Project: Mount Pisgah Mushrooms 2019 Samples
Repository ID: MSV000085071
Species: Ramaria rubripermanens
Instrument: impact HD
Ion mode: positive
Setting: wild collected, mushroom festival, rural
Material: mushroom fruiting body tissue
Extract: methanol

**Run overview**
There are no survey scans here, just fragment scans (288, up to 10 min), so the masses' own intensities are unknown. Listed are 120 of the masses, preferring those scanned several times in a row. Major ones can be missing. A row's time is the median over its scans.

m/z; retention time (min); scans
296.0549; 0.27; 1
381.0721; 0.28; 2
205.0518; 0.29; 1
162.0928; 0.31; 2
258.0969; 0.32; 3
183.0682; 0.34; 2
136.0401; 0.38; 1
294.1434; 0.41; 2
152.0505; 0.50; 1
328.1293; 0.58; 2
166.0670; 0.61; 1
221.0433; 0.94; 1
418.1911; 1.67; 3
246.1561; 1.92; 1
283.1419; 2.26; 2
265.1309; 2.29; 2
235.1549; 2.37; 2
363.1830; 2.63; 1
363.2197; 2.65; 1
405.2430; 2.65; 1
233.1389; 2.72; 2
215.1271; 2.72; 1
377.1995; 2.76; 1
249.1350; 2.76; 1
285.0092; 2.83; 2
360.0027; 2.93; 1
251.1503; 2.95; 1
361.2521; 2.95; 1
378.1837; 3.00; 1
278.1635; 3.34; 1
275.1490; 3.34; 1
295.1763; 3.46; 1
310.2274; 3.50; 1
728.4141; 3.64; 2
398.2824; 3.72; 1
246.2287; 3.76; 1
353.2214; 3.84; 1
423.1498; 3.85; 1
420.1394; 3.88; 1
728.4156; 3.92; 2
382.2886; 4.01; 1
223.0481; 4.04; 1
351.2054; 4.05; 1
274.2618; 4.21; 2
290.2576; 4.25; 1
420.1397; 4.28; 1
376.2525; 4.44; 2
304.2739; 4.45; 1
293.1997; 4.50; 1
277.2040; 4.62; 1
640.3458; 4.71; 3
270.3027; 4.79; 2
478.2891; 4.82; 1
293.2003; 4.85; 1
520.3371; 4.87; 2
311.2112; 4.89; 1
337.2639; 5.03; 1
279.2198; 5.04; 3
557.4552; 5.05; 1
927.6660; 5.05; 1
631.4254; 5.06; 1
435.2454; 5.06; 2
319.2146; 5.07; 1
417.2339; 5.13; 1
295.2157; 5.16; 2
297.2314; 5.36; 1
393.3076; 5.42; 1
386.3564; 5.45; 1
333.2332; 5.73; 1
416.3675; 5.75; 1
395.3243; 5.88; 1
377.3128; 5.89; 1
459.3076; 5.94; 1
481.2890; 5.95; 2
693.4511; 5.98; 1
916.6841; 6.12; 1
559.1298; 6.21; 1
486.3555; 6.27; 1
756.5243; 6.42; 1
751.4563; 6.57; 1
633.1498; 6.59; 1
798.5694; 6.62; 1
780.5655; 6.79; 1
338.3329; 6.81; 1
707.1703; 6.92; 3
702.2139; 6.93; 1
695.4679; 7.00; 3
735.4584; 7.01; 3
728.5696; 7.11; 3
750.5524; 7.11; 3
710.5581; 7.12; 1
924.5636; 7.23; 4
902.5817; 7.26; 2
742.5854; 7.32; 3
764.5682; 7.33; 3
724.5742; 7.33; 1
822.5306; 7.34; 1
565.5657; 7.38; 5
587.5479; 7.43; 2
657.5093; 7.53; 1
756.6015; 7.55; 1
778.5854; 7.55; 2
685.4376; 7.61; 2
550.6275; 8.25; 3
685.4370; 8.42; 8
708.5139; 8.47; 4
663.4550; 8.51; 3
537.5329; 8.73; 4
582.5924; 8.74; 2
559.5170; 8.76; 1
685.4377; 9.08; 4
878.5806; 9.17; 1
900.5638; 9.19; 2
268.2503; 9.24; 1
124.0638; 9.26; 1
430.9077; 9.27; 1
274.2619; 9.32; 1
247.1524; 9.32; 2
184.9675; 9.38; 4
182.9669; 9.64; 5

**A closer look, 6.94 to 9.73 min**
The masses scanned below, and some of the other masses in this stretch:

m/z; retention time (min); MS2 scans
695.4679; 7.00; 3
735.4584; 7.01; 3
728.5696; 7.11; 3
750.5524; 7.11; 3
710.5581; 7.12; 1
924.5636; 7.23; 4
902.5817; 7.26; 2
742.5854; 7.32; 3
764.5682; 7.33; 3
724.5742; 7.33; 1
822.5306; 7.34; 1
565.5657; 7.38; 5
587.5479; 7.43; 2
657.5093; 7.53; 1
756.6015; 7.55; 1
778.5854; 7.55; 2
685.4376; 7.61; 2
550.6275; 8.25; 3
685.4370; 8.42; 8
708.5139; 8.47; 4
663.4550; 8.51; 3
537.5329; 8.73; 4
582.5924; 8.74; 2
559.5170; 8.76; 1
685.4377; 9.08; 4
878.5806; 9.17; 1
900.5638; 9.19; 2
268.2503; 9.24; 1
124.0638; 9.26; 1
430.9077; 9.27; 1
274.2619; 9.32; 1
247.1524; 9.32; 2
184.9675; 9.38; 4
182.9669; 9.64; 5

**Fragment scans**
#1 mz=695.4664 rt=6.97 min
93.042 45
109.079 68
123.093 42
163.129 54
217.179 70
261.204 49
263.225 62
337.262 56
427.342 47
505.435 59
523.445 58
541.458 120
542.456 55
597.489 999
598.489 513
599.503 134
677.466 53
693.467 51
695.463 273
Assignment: Best ion formula, uncertain: C39H68O8P+. (p = 0.60).
Annotated peaks:
- m/z 695.463 C39H68O8P+ precursor
- m/z 599.503 C39H67O4+ loss of HO4P
- m/z 597.489 C39H65O4+ loss of H3PO4
- m/z 427.342 C25H47O5+
- m/z 217.179 C12H25O3+

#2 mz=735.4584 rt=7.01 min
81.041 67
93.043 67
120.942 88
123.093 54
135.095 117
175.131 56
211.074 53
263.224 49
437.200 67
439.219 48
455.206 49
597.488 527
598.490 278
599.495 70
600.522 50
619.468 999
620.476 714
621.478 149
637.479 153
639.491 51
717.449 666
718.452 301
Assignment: Best ion formula, uncertain: C39H69NaO9P+. A better scan would help confirm this.

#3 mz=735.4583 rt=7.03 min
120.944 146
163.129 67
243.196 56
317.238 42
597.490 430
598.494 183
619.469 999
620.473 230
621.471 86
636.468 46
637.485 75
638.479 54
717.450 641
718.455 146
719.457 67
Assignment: Best ion formula, uncertain: C39H69NaO9P+. A better scan would help confirm this.

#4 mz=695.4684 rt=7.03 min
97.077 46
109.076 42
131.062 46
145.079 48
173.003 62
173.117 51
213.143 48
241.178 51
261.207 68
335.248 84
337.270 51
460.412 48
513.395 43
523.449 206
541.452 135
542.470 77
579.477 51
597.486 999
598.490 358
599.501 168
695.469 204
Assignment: Best ion formula, uncertain: C39H68O8P+. (p = 0.60).
Annotated peaks:
- m/z 695.469 C39H68O8P+ precursor
- m/z 599.501 C39H67O4+ loss of HO4P
- m/z 597.486 C39H65O4+ loss of H3PO4
- m/z 513.395 C33H53O4+ loss of C6H15O4P
- m/z 261.207 C14H29O4+
- m/z 173.117 C9H17O3+

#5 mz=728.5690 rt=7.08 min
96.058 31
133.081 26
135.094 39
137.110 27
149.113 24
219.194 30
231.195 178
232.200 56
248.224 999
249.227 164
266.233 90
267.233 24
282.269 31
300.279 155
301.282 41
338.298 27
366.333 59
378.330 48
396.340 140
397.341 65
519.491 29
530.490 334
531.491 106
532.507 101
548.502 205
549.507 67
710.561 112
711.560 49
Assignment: Best ion formula, uncertain: C41H78NO9+.

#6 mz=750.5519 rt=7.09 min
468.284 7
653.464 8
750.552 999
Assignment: Ion C41H77NNaO9+, likely [M+Na]+ of C41H77NO9; structure open. (p = 0.86). Likely class: Sphingolipids. A better scan would help confirm this.
Annotated peaks:
- m/z 750.552 C41H77NNaO9+ precursor
- m/z 653.464 C37H65O9+

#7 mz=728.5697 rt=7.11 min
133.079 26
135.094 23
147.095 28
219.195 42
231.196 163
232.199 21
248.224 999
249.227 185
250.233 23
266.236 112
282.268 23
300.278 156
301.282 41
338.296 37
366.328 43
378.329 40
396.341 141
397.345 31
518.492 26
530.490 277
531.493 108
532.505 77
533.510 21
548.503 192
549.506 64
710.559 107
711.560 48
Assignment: Comes out with scan 6, and the two masses fit one molecule, C41H77NO9, as [M+Na]+ there and [M+H]+ here. That would make the ion C41H78NO9+.

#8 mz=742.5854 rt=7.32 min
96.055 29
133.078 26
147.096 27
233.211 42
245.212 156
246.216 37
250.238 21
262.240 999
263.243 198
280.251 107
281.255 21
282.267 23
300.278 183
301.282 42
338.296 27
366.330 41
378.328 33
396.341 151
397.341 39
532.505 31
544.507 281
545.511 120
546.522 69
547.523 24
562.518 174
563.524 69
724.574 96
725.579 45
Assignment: Best ion formula, uncertain: C42H80NO9+.

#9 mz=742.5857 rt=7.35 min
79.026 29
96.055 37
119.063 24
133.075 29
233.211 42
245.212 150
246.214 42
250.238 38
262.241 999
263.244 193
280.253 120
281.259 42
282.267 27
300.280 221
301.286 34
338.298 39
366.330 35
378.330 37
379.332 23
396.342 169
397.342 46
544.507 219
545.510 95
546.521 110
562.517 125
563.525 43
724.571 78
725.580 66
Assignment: Best ion formula, uncertain: C42H80NO9+. Much of the strong signal is not assigned to this ion.

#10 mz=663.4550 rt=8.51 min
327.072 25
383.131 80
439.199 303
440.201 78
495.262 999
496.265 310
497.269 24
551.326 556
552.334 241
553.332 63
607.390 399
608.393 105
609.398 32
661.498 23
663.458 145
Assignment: Best ion formula, uncertain: C42H64O4P+. This ion alone may not settle the call.

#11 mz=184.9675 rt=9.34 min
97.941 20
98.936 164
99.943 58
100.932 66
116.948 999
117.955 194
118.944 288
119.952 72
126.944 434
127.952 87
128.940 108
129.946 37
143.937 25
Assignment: Reads as inorganic or metal-containing ion. (p = 0.80)

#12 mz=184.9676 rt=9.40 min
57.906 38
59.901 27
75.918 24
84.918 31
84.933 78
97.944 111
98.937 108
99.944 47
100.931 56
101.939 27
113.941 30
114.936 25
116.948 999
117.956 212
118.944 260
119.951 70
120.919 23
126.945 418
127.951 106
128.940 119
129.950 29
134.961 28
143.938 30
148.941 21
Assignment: Reads as inorganic or metal-containing ion. (p = 0.80)

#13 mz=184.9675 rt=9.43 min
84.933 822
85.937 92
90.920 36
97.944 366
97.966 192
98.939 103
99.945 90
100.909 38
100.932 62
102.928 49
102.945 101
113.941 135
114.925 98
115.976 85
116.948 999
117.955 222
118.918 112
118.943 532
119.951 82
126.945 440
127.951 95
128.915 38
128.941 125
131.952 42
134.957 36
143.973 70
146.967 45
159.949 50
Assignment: Reads as inorganic or metal-containing ion. (p = 0.80)

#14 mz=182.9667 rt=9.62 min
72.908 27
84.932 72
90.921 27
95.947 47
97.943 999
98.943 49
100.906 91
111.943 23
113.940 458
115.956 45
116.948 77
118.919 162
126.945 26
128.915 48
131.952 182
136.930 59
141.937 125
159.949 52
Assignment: Reads as inorganic or metal-containing ion. (p = 0.80)

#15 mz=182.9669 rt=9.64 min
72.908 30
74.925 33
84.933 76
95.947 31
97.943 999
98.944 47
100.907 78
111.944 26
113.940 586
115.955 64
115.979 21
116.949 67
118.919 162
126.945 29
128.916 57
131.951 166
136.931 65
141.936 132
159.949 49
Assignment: Reads as inorganic or metal-containing ion. (p = 0.80)

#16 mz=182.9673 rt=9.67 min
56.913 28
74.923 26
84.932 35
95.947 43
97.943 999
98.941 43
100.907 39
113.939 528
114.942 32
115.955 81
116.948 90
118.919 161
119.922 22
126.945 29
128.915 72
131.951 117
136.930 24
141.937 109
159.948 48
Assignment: Reads as inorganic or metal-containing ion. (p = 0.80)

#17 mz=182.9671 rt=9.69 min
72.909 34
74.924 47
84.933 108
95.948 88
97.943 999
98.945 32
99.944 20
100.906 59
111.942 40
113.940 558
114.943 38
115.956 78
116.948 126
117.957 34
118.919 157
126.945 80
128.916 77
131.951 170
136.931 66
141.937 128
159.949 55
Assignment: Reads as inorganic or metal-containing ion. (p = 0.80)

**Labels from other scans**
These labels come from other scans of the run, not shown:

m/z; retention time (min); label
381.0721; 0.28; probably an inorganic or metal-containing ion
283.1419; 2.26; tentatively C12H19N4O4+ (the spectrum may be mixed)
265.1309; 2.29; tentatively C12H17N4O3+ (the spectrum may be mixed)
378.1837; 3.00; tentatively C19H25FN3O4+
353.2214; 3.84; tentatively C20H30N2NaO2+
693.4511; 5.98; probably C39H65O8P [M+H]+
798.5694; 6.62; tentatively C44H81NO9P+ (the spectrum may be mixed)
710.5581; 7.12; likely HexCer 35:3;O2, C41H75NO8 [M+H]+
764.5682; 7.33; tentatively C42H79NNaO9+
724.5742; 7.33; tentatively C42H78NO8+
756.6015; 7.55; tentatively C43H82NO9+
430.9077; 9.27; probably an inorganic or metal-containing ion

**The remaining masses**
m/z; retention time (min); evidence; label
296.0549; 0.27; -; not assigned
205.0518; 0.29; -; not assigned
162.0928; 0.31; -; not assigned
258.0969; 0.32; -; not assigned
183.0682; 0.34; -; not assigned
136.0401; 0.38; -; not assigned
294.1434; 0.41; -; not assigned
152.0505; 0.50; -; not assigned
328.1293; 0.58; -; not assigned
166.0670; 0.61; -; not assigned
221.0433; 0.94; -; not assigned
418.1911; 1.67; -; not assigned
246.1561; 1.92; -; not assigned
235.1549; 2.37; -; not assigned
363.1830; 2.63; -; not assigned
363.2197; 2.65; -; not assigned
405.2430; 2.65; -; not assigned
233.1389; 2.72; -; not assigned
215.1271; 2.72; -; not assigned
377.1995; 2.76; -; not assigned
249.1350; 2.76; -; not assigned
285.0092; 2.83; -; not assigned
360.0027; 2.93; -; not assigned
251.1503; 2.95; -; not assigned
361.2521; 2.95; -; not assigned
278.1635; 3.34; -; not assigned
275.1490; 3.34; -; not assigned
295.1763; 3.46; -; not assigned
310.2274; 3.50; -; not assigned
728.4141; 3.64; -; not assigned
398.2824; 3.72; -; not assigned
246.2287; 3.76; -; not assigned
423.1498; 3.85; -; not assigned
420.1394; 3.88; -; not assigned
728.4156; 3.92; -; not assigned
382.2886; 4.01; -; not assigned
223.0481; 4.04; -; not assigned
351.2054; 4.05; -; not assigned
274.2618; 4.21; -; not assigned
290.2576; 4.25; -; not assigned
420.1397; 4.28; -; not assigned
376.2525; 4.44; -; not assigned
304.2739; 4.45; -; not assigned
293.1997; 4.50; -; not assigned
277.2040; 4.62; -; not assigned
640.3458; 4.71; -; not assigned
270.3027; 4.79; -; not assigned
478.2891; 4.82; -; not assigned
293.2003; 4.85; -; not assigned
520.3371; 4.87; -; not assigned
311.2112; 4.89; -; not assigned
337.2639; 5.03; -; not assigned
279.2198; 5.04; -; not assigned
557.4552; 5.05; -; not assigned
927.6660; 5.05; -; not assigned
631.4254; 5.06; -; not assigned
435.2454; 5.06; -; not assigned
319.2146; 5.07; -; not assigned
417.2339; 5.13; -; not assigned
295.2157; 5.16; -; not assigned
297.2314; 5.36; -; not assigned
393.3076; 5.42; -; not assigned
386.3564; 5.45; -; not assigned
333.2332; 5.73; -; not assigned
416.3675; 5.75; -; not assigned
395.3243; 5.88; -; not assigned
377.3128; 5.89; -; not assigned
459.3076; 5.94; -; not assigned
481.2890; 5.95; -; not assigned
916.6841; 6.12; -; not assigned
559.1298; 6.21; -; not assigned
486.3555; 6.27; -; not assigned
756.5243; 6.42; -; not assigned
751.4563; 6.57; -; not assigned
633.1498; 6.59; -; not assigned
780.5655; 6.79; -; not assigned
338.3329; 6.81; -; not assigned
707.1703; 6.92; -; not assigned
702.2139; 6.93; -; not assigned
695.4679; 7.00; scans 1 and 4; tentatively C39H68O8P+
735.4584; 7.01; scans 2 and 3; tentatively C39H69NaO9P+
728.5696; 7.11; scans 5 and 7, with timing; probably [M+H]+ of the molecule that gives 750.5524 (C41H77NO9)
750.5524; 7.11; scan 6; probably C41H77NO9 [M+Na]+
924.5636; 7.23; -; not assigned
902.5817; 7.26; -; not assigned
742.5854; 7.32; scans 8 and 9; tentatively C42H80NO9+
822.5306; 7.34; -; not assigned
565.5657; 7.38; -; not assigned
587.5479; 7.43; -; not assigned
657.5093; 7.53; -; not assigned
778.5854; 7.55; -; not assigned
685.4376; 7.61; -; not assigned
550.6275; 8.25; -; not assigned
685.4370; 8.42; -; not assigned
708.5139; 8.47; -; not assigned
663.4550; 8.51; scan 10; tentatively C42H64O4P+
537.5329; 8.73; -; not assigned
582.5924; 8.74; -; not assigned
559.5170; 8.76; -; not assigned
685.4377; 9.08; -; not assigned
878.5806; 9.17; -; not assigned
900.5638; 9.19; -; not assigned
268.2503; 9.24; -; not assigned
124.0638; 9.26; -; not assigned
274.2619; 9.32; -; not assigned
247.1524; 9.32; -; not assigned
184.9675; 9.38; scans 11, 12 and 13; probably an inorganic or metal-containing ion
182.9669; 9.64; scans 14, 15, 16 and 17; probably an inorganic or metal-containing ion

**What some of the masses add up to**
- At 7.11 min, 2 masses probably come from one molecule, C41H77NO9: 750.5524 [M+Na]+ and 728.5696 [M+H]+.